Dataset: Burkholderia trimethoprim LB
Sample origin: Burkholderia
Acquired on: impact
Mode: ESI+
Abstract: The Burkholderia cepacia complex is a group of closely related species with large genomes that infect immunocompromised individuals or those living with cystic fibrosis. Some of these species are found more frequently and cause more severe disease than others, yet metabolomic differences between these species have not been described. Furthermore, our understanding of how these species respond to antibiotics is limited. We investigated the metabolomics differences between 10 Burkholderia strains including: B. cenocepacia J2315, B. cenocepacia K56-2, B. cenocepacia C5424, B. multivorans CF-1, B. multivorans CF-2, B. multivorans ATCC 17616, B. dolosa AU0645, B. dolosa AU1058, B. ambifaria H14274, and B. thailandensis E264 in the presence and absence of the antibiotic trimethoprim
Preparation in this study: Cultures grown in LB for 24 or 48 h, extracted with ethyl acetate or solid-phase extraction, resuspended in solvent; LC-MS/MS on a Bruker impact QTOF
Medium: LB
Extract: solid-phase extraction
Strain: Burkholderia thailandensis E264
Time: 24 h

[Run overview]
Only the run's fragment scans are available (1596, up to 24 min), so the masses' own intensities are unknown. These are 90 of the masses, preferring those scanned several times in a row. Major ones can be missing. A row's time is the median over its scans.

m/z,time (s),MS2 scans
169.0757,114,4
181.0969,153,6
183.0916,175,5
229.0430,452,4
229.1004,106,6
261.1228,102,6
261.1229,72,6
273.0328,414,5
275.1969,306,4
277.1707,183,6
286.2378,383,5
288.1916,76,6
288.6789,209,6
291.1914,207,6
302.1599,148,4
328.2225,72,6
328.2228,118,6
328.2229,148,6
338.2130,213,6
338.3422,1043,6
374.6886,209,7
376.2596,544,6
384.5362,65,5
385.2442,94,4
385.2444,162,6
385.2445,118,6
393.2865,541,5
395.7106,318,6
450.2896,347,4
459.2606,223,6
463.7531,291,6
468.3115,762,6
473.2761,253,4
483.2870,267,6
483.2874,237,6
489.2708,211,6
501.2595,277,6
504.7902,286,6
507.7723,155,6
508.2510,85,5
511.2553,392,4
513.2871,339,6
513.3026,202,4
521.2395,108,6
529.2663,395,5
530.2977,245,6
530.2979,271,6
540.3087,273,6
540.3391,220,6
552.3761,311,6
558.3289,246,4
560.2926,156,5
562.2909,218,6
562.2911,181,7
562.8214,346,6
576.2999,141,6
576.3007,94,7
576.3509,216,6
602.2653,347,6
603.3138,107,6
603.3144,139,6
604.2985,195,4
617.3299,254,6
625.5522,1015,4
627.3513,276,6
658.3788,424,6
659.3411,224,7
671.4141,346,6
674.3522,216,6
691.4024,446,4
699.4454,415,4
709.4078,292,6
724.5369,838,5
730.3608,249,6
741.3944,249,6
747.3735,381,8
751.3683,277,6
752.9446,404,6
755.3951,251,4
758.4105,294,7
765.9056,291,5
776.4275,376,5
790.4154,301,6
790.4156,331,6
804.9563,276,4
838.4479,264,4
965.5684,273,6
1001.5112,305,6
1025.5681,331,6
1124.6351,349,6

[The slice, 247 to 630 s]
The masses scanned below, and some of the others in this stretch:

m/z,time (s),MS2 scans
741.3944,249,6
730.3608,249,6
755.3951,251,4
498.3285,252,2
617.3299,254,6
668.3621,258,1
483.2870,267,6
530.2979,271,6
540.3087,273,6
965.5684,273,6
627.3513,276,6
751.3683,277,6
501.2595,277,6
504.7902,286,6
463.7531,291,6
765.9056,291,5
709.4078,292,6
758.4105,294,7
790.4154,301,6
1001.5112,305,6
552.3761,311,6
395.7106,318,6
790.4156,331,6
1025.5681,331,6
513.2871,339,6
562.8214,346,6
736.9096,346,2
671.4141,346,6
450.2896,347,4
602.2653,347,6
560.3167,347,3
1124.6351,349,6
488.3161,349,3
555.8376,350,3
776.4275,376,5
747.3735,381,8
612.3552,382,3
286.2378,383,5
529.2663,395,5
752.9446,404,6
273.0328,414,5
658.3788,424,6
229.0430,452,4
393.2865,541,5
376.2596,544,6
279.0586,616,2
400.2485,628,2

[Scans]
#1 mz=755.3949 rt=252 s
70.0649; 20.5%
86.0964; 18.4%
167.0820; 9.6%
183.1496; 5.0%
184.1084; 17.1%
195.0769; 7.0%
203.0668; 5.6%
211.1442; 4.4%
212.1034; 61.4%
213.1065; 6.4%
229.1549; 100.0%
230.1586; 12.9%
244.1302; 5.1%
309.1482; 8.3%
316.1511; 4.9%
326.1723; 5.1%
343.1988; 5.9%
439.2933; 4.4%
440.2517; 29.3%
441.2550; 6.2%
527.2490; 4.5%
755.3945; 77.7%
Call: Ion C33H55N8O12+, likely [M+H]+ of C33H54N8O12; structure open. Confidence 0.96.
Peaks: m/z 70.0649 C4H8N+; m/z 86.0964 C5H12N+; m/z 167.0820 C8H11N2O2+; m/z 184.1084 C8H14N3O2+; m/z 195.0769 C9H11N2O3+; m/z 212.1034 C9H14N3O3+; m/z 229.1549 C11H21N2O3+; m/z 244.1302 C11H14N7+; m/z 309.1482 C20H21O3+; m/z 326.1723 C16H20N7O+; m/z 527.2490 C26H39O11+; m/z 755.3945 C33H55N8O12+ (precursor)

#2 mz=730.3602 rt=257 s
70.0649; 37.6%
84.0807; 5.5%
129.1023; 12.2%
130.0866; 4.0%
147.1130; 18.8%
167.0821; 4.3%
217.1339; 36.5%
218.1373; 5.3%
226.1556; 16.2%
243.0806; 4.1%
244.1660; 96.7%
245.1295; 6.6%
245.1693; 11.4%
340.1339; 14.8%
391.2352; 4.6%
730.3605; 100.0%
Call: Ion C35H52N7O8S+, likely [M+H]+ of C35H51N7O8S; structure open. Confidence 0.99. Class: Carboxylic acids and derivatives.
Peaks: m/z 70.0649 C4H8N+; m/z 84.0807 C5H10N+; m/z 129.1023 C6H13N2O+; m/z 130.0866 C6H12NO2+; m/z 147.1130 C6H15N2O2+; m/z 167.0821 C8H11N2O2+; m/z 217.1339 C13H17N2O+; m/z 244.1660 C11H22N3O3+; m/z 730.3605 C35H52N7O8S+ (precursor)

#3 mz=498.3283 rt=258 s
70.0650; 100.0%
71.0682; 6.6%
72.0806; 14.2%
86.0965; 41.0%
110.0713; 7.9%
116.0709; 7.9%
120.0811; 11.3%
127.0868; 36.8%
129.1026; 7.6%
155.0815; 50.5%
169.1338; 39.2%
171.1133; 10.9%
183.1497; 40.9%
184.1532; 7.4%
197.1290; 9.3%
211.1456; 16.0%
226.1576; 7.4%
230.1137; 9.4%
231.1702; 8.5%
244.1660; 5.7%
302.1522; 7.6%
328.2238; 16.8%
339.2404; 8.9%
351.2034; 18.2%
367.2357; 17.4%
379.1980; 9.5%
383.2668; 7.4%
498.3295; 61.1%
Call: Ion C24H44N5O6+, likely [M+H]+ of C24H43N5O6; structure open. Confidence 0.97. Class: Polypeptides.
Peaks: m/z 70.0650 C4H8N+; m/z 72.0806 C4H10N+; m/z 86.0965 C5H12N+; m/z 110.0713 C5H8N3+; m/z 116.0709 C5H10NO2+; m/z 127.0868 C6H11N2O+; m/z 129.1026 C6H13N2O+; m/z 155.0815 C7H11N2O2+; m/z 169.1338 C9H17N2O+; m/z 171.1133 C8H15N2O2+; m/z 197.1290 C10H17N2O2+; m/z 226.1576 C16H20N+; m/z 230.1137 C9H16N3O4+; m/z 231.1702 C11H23N2O3+; m/z 244.1660 C11H22N3O3+; m/z 498.3295 C24H44N5O6+ (precursor)

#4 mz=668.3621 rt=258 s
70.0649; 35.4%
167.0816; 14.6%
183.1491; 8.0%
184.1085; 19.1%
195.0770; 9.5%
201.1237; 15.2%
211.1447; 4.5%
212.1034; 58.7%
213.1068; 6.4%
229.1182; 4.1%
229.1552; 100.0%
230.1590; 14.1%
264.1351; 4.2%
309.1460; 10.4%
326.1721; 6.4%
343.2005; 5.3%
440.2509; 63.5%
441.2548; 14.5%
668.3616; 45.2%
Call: Ion C30H50N7O10+, likely [M+H]+ of C30H49N7O10; structure open. Confidence 0.98. Class: Peptidomimetics.
Peaks: m/z 70.0649 C4H8N+; m/z 167.0816 C8H11N2O2+; m/z 184.1085 C8H14N3O2+; m/z 195.0770 C9H11N2O3+; m/z 201.1237 C9H17N2O3+; m/z 212.1034 C9H14N3O3+; m/z 229.1552 C11H21N2O3+; m/z 309.1460 C16H17N6O+; m/z 343.2005 C20H27N2O3+; m/z 668.3616 C30H50N7O10+ (precursor)

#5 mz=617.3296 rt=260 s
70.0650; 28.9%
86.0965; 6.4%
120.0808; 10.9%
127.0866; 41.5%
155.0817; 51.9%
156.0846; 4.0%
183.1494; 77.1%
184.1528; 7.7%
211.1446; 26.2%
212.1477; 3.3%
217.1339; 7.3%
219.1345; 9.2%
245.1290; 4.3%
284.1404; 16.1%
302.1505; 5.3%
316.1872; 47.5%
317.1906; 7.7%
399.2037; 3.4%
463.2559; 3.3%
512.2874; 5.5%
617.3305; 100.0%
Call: Ion C30H45N6O8+, likely [M+H]+ of C30H44N6O8; structure open. Confidence 0.99. Class: Polypeptides.
Peaks: m/z 70.0650 C4H8N+; m/z 86.0965 C5H12N+; m/z 127.0866 C6H11N2O+; m/z 155.0817 C7H11N2O2+; m/z 217.1339 C13H17N2O+; m/z 245.1290 C14H17N2O2+; m/z 284.1404 C18H20O3+•; m/z 316.1872 C14H26N3O5+; m/z 512.2874 C27H38N5O5+; m/z 617.3305 C30H45N6O8+ (precursor)
Candidates for C30H44N6O8 [M+H]+, with the chance of each: CC(C)CC(NC(=O)C1CCCN1C(=O)C(Cc1ccccc1)NC(=O)C1CCCN1C(=O)CN)C(=O)NC(CO)C(=O)O (in silico) 0.08; CCC(C)C(NC(=O)C1CCCN1C(=O)C(Cc1ccccc1)NC(=O)C1CCCN1C(=O)CN)C(=O)NC(CO)C(=O)O (in silico) 0.08; other 0.84

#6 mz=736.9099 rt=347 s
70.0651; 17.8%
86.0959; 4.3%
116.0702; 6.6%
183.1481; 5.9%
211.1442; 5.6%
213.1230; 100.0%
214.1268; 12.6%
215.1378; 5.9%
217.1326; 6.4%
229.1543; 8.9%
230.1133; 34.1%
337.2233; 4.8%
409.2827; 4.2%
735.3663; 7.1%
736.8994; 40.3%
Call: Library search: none. Formula: undetermined. Low-mass fragments fit 116.0702 C5H10NO2+, 70.0651 C4H8N+.

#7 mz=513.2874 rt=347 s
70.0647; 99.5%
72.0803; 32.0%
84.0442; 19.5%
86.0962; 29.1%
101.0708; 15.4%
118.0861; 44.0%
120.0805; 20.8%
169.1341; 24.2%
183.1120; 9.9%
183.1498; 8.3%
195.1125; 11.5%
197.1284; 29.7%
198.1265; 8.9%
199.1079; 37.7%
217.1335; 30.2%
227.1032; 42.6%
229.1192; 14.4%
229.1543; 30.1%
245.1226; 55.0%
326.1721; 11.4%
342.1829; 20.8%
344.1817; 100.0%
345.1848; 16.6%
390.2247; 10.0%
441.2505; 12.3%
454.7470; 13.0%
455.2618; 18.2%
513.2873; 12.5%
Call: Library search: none. Formula: undetermined. Low-mass fragments fit 169.1341 C9H17N2O+, 118.0861 C5H12NO2+, 101.0708 C4H9N2O+, 86.0962 C5H12N+, 84.0442 C4H6NO+, 72.0803 C4H10N+, 70.0647 C4H8N+.

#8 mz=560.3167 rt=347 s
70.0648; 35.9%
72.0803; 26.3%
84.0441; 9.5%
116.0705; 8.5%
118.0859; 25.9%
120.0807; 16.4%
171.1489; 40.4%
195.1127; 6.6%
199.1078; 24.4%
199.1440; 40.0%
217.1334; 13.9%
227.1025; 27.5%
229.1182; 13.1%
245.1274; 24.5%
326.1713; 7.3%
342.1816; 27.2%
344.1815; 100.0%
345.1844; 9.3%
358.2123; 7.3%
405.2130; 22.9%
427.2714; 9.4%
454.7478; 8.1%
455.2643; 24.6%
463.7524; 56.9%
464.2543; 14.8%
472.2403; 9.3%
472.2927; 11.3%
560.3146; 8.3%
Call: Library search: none. Formula: undetermined. Low-mass fragments fit 171.1489 C9H19N2O+, 118.0859 C5H12NO2+, 116.0705 C5H10NO2+, 84.0441 C4H6NO+, 72.0803 C4H10N+, 70.0648 C4H8N+.

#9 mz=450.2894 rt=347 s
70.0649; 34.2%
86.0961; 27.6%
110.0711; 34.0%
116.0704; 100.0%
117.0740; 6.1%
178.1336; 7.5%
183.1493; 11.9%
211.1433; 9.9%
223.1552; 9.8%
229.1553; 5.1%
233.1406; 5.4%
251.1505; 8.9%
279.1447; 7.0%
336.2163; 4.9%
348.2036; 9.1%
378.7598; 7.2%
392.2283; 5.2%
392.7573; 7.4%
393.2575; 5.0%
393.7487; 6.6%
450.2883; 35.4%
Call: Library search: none. Formula: undetermined. Low-mass fragments fit 116.0704 C5H10NO2+, 110.0711 C5H8N3+, 86.0961 C5H12N+, 70.0649 C4H8N+.

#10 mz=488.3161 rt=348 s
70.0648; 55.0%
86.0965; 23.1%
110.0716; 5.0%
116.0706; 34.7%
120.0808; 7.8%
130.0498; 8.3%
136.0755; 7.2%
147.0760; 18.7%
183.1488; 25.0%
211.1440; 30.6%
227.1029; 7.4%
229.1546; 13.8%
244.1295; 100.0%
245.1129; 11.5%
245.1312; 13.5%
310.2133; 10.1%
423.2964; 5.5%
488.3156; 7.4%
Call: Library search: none. Formula: undetermined. Low-mass fragments fit 147.0760 C5H11N2O3+, 136.0755 C8H10NO+, 130.0498 C5H8NO3+, 116.0706 C5H10NO2+, 86.0965 C5H12N+, 70.0648 C4H8N+.

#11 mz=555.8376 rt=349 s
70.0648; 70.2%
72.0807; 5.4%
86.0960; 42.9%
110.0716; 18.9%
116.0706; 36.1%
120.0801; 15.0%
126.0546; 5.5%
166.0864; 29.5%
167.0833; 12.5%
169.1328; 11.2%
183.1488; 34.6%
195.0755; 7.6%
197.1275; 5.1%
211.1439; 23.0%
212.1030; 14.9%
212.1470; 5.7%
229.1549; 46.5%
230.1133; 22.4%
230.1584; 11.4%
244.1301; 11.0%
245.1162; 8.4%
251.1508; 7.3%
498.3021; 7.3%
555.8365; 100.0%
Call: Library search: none. Formula: undetermined. Low-mass fragments fit 166.0864 C9H12NO2+, 116.0706 C5H10NO2+, 86.0960 C5H12N+, 72.0807 C4H10N+, 70.0648 C4H8N+.

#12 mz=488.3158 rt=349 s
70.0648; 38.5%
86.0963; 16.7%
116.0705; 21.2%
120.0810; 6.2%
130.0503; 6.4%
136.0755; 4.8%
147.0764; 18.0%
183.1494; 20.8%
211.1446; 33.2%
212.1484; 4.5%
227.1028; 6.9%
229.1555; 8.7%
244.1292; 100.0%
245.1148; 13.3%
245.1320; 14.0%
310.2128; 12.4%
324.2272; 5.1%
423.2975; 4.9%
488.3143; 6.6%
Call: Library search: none. Formula: undetermined. Low-mass fragments fit 147.0764 C5H11N2O3+, 130.0503 C5H8NO3+, 116.0705 C5H10NO2+, 86.0963 C5H12N+, 70.0648 C4H8N+.

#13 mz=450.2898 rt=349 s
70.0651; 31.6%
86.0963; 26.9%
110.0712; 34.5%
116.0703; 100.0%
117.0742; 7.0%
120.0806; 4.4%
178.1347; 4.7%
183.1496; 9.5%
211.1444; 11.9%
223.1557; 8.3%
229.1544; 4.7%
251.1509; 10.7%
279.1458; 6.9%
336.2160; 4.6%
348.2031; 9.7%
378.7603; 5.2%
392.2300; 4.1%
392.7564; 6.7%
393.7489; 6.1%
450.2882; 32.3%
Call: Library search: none. Formula: undetermined. Low-mass fragments fit 116.0703 C5H10NO2+, 86.0963 C5H12N+, 70.0651 C4H8N+.

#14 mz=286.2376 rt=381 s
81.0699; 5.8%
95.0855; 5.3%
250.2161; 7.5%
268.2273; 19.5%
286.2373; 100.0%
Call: Ion C16H32NO3+, likely [M+H]+ of C16H31NO3; structure open. Confidence 0.85.
Peaks: m/z 81.0699 C6H9+; m/z 95.0855 C7H11+; m/z 250.2161 C16H28NO+ loss of 2 H2O; m/z 268.2273 C16H30NO2+ loss of H2O; m/z 286.2373 C16H32NO3+ (precursor)

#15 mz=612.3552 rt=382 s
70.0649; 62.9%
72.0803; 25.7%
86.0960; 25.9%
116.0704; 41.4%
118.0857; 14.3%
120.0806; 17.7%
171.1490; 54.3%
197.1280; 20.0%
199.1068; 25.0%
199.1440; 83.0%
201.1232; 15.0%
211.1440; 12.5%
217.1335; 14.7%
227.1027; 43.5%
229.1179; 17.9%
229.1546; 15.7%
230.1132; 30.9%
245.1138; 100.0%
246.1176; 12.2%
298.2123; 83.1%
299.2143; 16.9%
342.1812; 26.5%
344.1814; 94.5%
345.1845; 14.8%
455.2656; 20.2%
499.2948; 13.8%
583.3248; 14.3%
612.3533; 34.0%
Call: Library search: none. Formula: undetermined. Low-mass fragments fit 171.1490 C9H19N2O+, 118.0857 C5H12NO2+, 116.0704 C5H10NO2+, 86.0960 C5H12N+, 72.0803 C4H10N+, 70.0649 C4H8N+.

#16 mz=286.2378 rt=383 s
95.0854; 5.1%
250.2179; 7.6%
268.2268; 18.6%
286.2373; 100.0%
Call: Ion C16H32NO3+, likely [M+H]+ of C16H31NO3; structure open. Confidence 0.71.
Peaks: m/z 95.0854 C7H11+; m/z 268.2268 C16H30NO2+ loss of H2O; m/z 286.2373 C16H32NO3+ (precursor)
Candidates for C16H31NO3 [M+H]+, with the chance of each: 5-amino-6-cyclohexyl-4-hydroxy-2-isobutyl-hexanoic acid, CC(C)CC(CC(O)C(N)CC1CCCCC1)C(=O)O 0.14; CC(C)C(C=O)N1CCCC1CCCC(C)(CO)CO 0.06; 10-hydroxy-11-piperidin-1-ylundecanoic acid, O=C(O)CCCCCCCCC(O)CN1CCCCC1 0.05; other 0.75

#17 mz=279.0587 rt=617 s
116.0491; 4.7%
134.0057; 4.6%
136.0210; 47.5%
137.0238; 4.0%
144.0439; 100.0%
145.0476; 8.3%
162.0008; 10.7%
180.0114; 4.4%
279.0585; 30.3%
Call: Ion C16H11N2OS+, likely [M+H]+ of C16H10N2OS; structure open. Confidence 0.99.
Peaks: m/z 116.0491 C8H6N+; m/z 134.0057 C7H4NS+; m/z 136.0210 C7H6NS+; m/z 144.0439 C9H6NO+; m/z 279.0585 C16H11N2OS+ (precursor)
Candidates for C16H10N2OS [M+H]+, with the chance of each: O=C(c1nc2ccccc2s1)c1c[nH]c2ccccc12 (in silico) 0.21; other 0.79

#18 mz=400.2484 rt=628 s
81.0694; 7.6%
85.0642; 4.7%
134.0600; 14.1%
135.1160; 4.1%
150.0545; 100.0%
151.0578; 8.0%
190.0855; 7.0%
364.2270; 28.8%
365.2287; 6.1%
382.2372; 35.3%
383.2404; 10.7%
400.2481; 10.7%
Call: Ion C24H34NO4+, likely [M+H]+ of C24H33NO4; structure open. Confidence 0.88.
Peaks: m/z 81.0694 C6H9+; m/z 85.0642 C5H9O+; m/z 134.0600 C8H8NO+; m/z 135.1160 C10H15+; m/z 150.0545 C8H8NO2+; m/z 190.0855 C11H12NO2+; m/z 364.2270 C24H30NO2+ loss of 2 H2O; m/z 382.2372 C24H32NO3+ loss of H2O; m/z 400.2481 C24H34NO4+ (precursor)
Candidates for C24H33NO4 [M+H]+, with the chance of each: CC(=CCCC(C)=CCc1cc(C(=O)O)ccc1N)CCC=C(C)CCC(=O)O (in silico) 0.17; other 0.83

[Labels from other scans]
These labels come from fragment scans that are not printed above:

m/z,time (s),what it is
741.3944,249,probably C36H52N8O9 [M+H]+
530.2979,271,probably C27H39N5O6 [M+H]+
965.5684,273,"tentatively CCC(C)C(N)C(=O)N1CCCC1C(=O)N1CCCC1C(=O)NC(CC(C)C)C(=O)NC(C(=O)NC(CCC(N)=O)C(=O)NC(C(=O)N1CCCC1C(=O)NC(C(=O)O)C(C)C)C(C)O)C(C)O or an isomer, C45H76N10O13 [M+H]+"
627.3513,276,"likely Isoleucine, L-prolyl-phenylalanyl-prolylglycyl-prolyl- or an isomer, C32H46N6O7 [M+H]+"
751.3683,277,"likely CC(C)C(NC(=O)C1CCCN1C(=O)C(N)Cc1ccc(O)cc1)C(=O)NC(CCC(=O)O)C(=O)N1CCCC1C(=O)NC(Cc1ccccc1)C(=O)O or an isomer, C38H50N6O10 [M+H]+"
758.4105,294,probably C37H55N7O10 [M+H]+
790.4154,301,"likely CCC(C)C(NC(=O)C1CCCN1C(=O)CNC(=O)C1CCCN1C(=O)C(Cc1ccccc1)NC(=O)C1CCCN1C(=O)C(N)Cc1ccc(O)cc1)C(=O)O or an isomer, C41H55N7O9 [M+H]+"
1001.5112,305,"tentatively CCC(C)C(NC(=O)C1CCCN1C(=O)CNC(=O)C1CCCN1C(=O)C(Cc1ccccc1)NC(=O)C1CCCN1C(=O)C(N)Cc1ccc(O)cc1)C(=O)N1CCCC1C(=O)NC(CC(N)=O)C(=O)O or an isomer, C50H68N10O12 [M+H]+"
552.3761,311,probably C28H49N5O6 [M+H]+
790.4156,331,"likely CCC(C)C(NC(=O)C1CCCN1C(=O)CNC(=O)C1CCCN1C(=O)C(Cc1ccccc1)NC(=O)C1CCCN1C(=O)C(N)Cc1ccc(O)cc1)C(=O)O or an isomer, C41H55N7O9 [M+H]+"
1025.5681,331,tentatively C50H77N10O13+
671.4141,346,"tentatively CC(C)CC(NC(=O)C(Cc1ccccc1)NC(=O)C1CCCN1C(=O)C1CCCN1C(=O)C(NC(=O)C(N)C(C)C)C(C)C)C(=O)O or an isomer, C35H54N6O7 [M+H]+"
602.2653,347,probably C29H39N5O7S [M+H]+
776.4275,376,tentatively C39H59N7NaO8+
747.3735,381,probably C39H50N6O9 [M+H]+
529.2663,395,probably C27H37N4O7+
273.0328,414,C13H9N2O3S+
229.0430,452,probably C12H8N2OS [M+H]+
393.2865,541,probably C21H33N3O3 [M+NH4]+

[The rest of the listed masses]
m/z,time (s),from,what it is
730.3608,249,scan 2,probably C35H51N7O8S [M+H]+
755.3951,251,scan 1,probably C33H54N8O12 [M+H]+
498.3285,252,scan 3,probably C24H43N5O6 [M+H]+
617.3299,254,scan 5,probably C30H44N6O8 [M+H]+
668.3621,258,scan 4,probably C30H49N7O10 [M+H]+
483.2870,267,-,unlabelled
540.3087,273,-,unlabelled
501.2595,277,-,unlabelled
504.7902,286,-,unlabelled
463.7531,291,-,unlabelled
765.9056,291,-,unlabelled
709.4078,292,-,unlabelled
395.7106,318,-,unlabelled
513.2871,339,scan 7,unlabelled
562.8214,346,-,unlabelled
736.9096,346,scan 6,unlabelled
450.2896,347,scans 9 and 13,unlabelled
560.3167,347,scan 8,unlabelled
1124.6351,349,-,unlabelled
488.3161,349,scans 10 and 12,unlabelled
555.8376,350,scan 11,unlabelled
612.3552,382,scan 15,unlabelled
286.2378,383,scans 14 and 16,probably C16H31NO3 [M+H]+
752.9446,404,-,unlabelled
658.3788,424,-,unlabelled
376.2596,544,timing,probably [M+H]+ of the molecule that gives 393.2865 (C21H33N3O3)
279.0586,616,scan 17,probably C16H10N2OS [M+H]+
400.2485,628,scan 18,probably C24H33NO4 [M+H]+

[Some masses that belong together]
- At 541 s, 2 masses probably come from one molecule, C21H33N3O3: 393.2865 [M+NH4]+ and 376.2596 [M+H]+.